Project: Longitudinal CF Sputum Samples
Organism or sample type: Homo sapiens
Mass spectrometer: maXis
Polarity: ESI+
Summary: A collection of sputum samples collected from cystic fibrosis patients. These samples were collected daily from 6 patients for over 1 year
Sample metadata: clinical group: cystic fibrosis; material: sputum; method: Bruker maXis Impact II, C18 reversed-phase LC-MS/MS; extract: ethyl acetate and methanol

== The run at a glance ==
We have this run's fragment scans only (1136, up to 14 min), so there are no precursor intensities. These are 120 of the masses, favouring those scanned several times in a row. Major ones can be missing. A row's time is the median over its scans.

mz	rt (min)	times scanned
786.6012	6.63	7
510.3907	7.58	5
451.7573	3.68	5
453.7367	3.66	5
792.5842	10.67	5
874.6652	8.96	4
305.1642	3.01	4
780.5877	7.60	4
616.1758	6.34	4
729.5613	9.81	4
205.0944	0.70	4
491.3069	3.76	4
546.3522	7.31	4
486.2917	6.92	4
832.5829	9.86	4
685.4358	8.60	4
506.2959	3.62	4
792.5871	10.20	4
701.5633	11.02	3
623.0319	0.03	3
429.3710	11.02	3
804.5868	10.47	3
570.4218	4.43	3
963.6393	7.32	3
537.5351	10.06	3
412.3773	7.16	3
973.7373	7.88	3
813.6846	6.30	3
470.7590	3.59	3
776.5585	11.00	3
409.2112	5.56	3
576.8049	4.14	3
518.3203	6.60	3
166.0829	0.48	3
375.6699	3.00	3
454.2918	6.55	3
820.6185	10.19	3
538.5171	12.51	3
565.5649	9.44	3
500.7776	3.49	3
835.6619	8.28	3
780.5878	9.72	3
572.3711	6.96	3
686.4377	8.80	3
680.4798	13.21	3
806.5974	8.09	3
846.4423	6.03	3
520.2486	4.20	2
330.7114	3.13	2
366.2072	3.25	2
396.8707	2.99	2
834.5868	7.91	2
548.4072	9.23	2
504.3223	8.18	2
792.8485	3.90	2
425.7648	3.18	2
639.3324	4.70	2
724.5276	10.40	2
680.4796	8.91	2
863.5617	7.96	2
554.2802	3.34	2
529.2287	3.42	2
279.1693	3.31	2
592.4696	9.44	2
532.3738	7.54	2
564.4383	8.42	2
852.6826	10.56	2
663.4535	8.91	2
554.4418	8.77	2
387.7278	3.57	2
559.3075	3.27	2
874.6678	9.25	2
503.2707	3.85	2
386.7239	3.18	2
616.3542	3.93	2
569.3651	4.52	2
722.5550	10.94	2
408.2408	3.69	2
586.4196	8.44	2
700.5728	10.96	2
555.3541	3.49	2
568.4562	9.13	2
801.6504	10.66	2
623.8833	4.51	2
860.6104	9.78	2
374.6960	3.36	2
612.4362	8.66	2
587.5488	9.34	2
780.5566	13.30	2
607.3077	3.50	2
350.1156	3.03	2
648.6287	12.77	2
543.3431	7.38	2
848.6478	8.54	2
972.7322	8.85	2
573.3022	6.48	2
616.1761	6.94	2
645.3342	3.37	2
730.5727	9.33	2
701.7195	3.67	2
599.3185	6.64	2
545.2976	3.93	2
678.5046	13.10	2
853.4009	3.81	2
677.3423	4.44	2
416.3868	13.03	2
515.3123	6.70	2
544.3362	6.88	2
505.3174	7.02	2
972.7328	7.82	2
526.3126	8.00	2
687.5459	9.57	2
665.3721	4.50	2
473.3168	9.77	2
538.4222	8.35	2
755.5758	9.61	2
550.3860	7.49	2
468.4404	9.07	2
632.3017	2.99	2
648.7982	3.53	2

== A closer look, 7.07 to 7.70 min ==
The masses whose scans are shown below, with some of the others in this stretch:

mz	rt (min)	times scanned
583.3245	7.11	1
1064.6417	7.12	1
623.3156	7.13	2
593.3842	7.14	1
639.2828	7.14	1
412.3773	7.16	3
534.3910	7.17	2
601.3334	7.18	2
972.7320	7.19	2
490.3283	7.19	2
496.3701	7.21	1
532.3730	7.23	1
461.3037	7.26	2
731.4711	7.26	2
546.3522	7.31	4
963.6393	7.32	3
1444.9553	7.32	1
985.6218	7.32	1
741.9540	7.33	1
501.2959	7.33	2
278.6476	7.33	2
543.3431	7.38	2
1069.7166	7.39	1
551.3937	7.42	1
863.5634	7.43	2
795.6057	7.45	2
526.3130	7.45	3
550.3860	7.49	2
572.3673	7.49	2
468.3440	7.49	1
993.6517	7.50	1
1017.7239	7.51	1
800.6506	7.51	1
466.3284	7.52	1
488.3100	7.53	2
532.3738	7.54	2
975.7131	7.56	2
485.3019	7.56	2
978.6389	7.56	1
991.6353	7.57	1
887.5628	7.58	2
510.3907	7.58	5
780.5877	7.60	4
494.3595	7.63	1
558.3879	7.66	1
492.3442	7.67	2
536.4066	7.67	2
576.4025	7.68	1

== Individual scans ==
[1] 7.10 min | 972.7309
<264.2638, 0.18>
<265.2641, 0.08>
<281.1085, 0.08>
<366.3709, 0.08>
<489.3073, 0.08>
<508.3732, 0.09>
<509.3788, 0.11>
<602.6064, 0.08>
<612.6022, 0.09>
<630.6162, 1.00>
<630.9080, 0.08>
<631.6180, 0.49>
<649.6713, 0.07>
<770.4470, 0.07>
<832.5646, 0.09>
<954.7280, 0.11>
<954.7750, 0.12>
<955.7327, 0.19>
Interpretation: Probably Hex2Cer 42:2;O2, C54H101NO13, as [M+H]+. (p = 0.81).
Peaks: m/z 954.7280 C54H100NO12+ (loss of H2O); m/z 630.6162 C42H80NO2+; m/z 612.6022 C42H78NO+; m/z 366.3709 C24H48NO+

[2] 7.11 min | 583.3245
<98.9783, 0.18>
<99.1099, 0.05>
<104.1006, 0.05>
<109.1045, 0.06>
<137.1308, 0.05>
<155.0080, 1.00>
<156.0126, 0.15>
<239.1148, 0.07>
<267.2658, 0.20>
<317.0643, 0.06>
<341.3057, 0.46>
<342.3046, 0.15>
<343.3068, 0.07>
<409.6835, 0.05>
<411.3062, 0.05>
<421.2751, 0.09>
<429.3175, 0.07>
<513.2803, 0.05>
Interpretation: Tentative composition C27H52O11P+. Some main peaks are unassigned, so the spectrum may be mixed.

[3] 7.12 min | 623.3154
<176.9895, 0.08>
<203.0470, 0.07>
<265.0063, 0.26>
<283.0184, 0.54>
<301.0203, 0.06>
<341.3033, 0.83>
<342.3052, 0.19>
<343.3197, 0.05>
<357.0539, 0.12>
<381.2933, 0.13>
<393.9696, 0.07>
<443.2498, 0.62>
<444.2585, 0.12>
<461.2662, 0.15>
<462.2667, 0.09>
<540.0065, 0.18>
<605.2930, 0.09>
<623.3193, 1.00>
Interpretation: A weak lead: LPI 18:0, C27H53O12P, [M+Na]+. (p = 0.66).
Peaks: m/z 623.3193 precursor; m/z 443.2498 C21H41NaO6P+; m/z 343.3197 C21H43O3+; m/z 341.3033 C21H41O3+

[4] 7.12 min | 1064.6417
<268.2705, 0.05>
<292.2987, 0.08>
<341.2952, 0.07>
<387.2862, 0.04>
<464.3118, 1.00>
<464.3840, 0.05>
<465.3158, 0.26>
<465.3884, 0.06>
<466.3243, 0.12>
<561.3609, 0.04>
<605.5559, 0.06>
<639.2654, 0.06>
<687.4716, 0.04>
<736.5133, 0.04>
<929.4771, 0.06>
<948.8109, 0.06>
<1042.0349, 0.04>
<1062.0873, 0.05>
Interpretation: Tentative composition C52H101KNO14P2+. This ion alone may not settle the call. (p = 0.67).
Peaks: m/z 387.2862 C25H39O3+; m/z 292.2987 C20H38N+

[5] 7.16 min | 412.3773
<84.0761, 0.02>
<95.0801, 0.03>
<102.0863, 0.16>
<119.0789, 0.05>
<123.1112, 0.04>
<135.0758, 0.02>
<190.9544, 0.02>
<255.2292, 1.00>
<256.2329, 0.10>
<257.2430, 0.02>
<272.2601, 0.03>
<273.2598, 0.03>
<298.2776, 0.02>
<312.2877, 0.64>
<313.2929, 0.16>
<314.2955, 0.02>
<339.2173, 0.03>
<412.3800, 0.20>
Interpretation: Tentative composition C25H50NO3+. This scan alone may not settle the call. (p = 0.84).
Peaks: m/z 412.3800 precursor; m/z 312.2877 C19H38NO2+; m/z 255.2292 C16H31O2+

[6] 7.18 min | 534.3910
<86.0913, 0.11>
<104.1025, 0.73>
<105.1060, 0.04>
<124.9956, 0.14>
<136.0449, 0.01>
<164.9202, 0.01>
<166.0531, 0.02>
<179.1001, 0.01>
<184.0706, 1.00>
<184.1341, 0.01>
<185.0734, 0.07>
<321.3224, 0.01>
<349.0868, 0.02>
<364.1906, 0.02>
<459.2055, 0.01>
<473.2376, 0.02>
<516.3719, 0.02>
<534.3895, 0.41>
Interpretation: Composition C28H57NO6P+; not identified further. This scan alone may not settle the call. Some main peaks are unassigned, so the spectrum may be mixed.

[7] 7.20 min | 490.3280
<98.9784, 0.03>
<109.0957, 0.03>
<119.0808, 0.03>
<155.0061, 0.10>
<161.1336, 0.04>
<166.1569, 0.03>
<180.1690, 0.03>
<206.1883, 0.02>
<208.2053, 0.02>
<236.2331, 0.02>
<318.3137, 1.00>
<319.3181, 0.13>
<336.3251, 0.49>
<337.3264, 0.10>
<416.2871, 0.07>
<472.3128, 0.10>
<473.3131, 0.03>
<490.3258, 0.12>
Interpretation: A weak lead: LPE O-20:3, C25H48NO6P, [M+H]+. This scan alone may not settle the call. (p = 0.61).
Peaks: m/z 490.3258 precursor; m/z 336.3251 C22H42NO+; m/z 318.3137 C22H40N+

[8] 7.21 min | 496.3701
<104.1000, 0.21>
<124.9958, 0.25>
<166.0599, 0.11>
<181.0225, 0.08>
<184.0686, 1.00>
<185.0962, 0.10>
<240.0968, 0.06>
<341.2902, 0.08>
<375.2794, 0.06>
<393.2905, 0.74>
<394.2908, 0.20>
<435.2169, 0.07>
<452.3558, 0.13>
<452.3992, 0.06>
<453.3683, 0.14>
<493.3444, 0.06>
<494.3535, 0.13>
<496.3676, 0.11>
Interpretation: Composition C25H55NO6P+; not identified further. This scan alone may not settle the call.

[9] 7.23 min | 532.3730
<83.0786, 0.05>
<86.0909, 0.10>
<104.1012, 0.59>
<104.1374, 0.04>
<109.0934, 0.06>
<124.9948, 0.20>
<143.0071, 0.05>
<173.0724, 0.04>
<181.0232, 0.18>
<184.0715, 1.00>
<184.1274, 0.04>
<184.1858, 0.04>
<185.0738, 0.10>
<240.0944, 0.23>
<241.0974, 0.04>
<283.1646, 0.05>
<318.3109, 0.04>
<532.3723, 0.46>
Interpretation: A weak lead: LPC O-20:3, C28H54NO6P, [M+H]+. (p = 0.54).
Peaks: m/z 532.3723 precursor; m/z 283.1646 C12H28O5P+

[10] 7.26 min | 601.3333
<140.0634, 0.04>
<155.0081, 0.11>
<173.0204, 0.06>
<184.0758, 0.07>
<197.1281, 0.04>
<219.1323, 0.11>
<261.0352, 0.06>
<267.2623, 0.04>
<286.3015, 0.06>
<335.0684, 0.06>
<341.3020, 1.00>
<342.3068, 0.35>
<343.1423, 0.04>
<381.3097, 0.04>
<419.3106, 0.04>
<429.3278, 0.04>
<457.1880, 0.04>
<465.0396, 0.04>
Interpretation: Appears at about the same time as scan 3, and the two masses fit one molecule, C27H53O12P, as [M+Na]+ there and [M+H]+ here. Probably LPI 18:0, C27H53O12P, as [M+H]+. This scan alone may not settle the call. (p = 0.72).
Peaks: m/z 341.3020 C21H41O3+; m/z 173.0204 C3H10O6P+

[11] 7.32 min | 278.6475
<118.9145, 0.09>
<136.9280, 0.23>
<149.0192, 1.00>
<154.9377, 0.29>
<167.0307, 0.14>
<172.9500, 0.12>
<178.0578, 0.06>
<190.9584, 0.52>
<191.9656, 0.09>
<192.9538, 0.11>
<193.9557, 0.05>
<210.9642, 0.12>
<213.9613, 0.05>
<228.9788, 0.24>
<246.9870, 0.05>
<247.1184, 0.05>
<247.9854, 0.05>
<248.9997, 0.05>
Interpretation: Likely inorganic or metal-containing ion. (p = 0.80)

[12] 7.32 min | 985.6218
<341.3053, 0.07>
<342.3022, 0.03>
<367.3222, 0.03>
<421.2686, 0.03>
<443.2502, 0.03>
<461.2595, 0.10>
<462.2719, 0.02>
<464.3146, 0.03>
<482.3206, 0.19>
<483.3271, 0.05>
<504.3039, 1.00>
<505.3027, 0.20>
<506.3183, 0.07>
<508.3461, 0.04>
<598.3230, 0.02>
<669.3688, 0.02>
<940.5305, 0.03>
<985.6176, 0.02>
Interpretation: Tentative composition C46H96N2NaO14P2+. (p = 0.78)

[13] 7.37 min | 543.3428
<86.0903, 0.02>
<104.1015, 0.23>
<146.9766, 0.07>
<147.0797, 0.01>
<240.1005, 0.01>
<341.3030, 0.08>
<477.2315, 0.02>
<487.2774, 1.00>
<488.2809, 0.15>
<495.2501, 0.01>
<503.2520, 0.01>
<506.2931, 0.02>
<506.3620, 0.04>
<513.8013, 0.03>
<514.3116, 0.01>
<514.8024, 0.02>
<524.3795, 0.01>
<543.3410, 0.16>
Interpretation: Probably LPS 18:0, C24H48NO9P, as [M+NH4]+. This ion alone may not settle the call. (p = 0.77).
Peaks: m/z 543.3410 precursor; m/z 487.2774 C20H44N2O9P+ (loss of C4H8); m/z 341.3030 C21H41O3+

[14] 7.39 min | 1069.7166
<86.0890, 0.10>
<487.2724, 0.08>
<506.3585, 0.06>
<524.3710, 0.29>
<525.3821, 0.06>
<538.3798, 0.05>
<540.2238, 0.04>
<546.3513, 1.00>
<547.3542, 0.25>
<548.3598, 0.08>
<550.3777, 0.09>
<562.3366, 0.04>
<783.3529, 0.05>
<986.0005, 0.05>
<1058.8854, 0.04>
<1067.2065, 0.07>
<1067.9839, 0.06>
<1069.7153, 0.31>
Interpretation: Tentative composition C52H108N2NaO14P2+. This scan alone may not settle the call. Some main peaks are unassigned, so the spectrum may be mixed.

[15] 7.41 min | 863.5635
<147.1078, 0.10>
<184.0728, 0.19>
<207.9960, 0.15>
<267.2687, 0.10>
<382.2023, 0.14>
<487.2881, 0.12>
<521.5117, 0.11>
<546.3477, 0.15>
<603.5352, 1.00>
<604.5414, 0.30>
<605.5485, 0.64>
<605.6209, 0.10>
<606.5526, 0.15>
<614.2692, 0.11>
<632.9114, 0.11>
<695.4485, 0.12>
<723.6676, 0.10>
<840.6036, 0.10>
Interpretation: Probably PI 36:2, C45H83O13P, as [M+H]+. (p = 0.75).
Peaks: m/z 695.4485 C35H68O11P+; m/z 605.6209 C41H81O2+; m/z 605.5485 C39H73O4+; m/z 603.5352 C39H71O4+; m/z 487.2881 C25H43O9+; m/z 267.2687 C18H35O+

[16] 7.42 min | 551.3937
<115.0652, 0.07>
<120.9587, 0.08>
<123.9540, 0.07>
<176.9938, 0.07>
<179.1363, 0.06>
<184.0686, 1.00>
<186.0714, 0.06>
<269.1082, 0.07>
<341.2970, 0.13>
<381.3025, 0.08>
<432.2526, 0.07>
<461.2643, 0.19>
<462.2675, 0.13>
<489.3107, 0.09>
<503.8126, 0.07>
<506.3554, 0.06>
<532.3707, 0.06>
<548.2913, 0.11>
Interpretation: Tentative composition C28H57NO7P+. What was isolated is the M+1 isotope of that ion.

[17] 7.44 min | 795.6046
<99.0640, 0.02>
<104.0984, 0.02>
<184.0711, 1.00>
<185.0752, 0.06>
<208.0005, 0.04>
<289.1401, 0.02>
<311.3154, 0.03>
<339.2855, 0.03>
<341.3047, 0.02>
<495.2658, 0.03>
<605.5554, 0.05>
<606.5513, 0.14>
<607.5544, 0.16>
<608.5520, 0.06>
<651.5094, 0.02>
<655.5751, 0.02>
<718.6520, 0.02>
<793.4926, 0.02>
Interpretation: A weak lead: PC O-38:5, C46H84NO7P, [M+H]+. What was isolated is the M+1 isotope of that ion. (p = 0.52)

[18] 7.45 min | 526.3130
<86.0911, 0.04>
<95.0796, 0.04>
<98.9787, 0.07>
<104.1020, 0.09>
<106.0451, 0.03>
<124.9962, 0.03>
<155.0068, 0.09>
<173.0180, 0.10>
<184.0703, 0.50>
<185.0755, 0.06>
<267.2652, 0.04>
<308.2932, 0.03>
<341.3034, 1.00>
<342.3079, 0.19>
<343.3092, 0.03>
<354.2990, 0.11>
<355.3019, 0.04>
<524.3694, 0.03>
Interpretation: A weak lead: LPS 18:0, C24H48NO9P, [M+H]+. This scan alone may not settle the call. (p = 0.60).
Peaks: m/z 354.2990 C21H40NO3+; m/z 341.3034 C21H41O3+

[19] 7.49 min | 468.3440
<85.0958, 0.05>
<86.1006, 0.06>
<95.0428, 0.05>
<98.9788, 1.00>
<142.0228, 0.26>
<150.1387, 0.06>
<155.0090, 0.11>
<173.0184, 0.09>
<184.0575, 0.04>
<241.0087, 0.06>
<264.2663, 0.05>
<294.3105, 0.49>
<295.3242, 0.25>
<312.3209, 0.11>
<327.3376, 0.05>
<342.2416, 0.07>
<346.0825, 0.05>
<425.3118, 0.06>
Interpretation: Composition C23H51NO6P+; not identified further. This scan alone may not settle the call. Some main peaks are unassigned, so the spectrum may be mixed.

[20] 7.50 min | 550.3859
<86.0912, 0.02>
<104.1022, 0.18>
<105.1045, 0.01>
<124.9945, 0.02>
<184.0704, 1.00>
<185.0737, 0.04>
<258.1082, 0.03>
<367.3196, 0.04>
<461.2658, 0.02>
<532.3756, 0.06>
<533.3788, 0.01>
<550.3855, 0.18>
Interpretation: Composition C28H57NO7P+; not identified further. This scan alone may not settle the call.

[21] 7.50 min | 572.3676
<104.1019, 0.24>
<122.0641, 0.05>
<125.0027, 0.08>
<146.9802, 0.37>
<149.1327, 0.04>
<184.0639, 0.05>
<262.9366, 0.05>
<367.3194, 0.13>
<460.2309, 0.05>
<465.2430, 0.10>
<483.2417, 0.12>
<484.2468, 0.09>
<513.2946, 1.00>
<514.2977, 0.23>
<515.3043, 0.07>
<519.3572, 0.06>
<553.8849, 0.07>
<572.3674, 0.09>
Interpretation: A weak lead: LPC 20:1, C28H56NO7P, [M+Na]+. (p = 0.58).
Peaks: m/z 572.3674 precursor; m/z 513.2946 C25H47NaO7P+ (loss of C3H9N); m/z 149.1327 C11H17+; m/z 146.9802 C2H5NaO4P+

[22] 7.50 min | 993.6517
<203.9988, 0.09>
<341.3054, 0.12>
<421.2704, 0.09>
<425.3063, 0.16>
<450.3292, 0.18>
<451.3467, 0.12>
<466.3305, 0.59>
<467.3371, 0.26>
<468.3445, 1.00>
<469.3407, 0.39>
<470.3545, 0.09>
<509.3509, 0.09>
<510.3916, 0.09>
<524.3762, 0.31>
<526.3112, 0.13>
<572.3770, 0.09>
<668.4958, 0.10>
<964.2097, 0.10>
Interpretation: Tentative composition C54H98KO13+. This ion alone may not settle the call. (p = 0.56).
Peaks: m/z 509.3509 C35H50K+; m/z 469.3407 C29H50KO2+; m/z 467.3371 C27H47O6+; m/z 341.3054 C21H41O3+

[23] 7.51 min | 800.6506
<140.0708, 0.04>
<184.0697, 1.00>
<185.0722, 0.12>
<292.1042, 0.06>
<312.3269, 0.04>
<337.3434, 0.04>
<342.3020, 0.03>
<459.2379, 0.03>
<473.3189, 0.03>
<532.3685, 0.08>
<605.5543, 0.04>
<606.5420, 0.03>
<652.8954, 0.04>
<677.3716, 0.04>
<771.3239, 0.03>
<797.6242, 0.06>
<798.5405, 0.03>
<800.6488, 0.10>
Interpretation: Tentative composition C46H91NO7P+.

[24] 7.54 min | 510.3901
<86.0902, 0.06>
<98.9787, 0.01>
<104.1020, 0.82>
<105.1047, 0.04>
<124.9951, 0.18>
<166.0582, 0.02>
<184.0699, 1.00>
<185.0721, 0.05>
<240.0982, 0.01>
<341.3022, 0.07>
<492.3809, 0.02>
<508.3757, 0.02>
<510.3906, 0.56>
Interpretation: Composition C26H57NO6P+; not identified further. This scan alone may not settle the call. Some main peaks are unassigned, so the spectrum may be mixed.

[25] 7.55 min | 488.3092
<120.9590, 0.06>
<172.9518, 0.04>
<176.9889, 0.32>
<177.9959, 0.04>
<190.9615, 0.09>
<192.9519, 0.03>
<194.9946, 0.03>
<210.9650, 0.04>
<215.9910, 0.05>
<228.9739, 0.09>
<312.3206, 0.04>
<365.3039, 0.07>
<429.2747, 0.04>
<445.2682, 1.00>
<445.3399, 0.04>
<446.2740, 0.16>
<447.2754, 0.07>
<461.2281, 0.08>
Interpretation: A weak lead: LPE O-18:1, C23H48NO6P, [M+Na]+. (p = 0.63).
Peaks: m/z 445.2682 C21H43NaO6P+ (loss of C2H5N)

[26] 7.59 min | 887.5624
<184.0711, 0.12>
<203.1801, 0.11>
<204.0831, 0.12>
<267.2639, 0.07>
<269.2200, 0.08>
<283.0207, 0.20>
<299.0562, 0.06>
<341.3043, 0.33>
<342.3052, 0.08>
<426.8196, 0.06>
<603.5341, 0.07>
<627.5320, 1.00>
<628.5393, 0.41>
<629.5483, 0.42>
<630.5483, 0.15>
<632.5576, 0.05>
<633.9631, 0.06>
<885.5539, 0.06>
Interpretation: A weak lead: PI 38:4, C47H83O13P, [M+H]+. (p = 0.52).
Peaks: m/z 629.5483 C41H73O4+; m/z 627.5320 C41H71O4+; m/z 603.5341 C39H71O4+; m/z 341.3043 C21H41O3+; m/z 299.0562 C16H11O6+; m/z 203.1801 C15H23+

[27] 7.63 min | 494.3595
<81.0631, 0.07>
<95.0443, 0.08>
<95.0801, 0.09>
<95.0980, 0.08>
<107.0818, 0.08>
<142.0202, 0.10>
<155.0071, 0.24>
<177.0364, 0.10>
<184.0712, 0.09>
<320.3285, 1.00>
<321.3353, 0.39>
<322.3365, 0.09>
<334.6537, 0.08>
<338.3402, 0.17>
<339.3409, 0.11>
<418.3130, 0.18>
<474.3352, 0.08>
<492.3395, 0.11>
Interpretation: Tentative composition C25H53NO6P+. This scan alone may not settle the call. (p = 0.78).
Peaks: m/z 338.3402 C22H44NO+; m/z 320.3285 C22H42N+

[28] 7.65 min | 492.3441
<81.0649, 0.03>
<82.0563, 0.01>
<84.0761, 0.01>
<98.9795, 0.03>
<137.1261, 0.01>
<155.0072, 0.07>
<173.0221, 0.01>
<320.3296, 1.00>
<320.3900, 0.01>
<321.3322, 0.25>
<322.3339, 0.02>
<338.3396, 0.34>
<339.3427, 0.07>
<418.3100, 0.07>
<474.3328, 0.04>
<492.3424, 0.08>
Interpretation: Probably LPE O-20:2, C25H50NO6P, as [M+H]+. (p = 0.88).
Peaks: m/z 492.3424 precursor; m/z 418.3100 C22H45NO4P+ (loss of C3H6O2); m/z 338.3396 C22H44NO+; m/z 320.3296 C22H42N+

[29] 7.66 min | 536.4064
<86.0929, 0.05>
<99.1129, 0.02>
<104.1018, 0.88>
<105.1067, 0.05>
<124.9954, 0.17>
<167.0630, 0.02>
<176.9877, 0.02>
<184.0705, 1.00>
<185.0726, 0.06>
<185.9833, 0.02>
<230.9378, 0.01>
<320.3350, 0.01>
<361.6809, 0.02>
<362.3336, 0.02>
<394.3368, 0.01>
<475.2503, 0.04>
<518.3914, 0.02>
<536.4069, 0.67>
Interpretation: Composition C28H59NO6P+; not identified further. This scan alone may not settle the call. Some main peaks are unassigned, so the spectrum may be mixed.

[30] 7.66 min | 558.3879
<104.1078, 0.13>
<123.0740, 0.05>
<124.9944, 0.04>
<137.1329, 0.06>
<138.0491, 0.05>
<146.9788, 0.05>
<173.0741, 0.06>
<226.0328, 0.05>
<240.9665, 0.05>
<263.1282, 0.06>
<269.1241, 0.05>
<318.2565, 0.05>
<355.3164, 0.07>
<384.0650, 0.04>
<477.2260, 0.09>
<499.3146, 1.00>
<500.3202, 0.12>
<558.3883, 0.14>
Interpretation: Tentative composition C28H58NNaO6P+. (p = 0.59).
Peaks: m/z 558.3883 precursor; m/z 499.3146 C25H49NaO6P+ (loss of C3H9N); m/z 355.3164 C22H43O3+; m/z 137.1329 C10H17+; m/z 104.1078 C5H14NO+

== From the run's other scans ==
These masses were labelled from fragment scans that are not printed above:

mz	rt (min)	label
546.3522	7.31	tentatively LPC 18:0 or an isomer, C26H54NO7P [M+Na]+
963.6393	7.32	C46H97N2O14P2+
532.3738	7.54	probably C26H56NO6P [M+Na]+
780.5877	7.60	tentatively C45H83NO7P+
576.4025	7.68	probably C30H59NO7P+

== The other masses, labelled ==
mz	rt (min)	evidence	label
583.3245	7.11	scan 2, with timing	probably [M+H-H2O]+ of the molecule that gives 601.3334 (likely LPI 18:0)
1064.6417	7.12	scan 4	tentatively C52H101KNO14P2+
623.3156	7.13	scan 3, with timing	probably [M+Na]+ of the molecule that gives 601.3334 (likely LPI 18:0)
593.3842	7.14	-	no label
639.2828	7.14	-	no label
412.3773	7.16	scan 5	tentatively C25H50NO3+
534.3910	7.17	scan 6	probably C28H57NO6P+ (the spectrum may be mixed)
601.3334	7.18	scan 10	likely LPI 18:0, C27H53O12P [M+H]+
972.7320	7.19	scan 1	likely Hex2Cer 42:2;O2, C54H101NO13 [M+H]+
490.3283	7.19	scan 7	tentatively LPE O-20:3, C25H48NO6P [M+H]+
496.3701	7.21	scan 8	probably C25H55NO6P+
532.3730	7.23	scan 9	tentatively LPC O-20:3, C28H54NO6P [M+H]+
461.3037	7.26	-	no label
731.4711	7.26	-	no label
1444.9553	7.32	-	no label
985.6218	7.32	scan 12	tentatively C46H96N2NaO14P2+
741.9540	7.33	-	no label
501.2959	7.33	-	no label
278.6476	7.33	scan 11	probably an inorganic or metal-containing ion
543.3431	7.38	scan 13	likely LPS 18:0, C24H48NO9P [M+NH4]+
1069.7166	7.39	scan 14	tentatively C52H108N2NaO14P2+ (the spectrum may be mixed)
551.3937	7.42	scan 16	perhaps an isotope peak of C28H57NO7P+
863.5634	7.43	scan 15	likely PI 36:2, C45H83O13P [M+H]+
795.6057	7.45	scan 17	perhaps an isotope peak of C46H85NO7P+
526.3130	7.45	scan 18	tentatively LPS 18:0, C24H48NO9P [M+H]+
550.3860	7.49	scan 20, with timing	probably [M+H]+ of the molecule that gives 572.3673 (tentatively LPC 20:1)
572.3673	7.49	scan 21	tentatively LPC 20:1, C28H56NO7P [M+Na]+
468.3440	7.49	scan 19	probably C23H51NO6P+ (the spectrum may be mixed)
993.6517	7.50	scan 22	tentatively C54H98KO13+
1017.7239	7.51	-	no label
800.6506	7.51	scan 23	tentatively C46H91NO7P+
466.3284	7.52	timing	probably [M+H]+ of the molecule that gives 488.3100 (tentatively LPE O-18:1)
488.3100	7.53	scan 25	tentatively LPE O-18:1, C23H48NO6P [M+Na]+
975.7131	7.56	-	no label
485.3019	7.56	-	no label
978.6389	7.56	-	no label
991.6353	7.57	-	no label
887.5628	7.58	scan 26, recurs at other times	tentatively PI 38:4, C47H83O13P [M+H]+ (perhaps background, or a peak's tail)
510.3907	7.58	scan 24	probably C26H57NO6P+ (the spectrum may be mixed)
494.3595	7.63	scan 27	tentatively C25H53NO6P+
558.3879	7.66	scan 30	tentatively C28H58NNaO6P+
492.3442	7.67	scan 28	likely LPE O-20:2, C25H50NO6P [M+H]+
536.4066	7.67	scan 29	probably C28H59NO6P+ (the spectrum may be mixed)

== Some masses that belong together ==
- At 7.18 min, 3 masses probably come from one molecule, likely LPI 18:0 (C27H53O12P): 601.3334 [M+H]+, 623.3156 [M+Na]+ and 583.3245 [M+H-H2O]+.
- At 7.49 min, 2 masses probably come from one molecule, tentatively LPC 20:1 (C28H56NO7P): 572.3673 [M+Na]+ and 550.3860 [M+H]+.
- At 7.53 min, 2 masses probably come from one molecule, tentatively LPE O-18:1 (C23H48NO6P): 488.3100 [M+Na]+ and 466.3284 [M+H]+.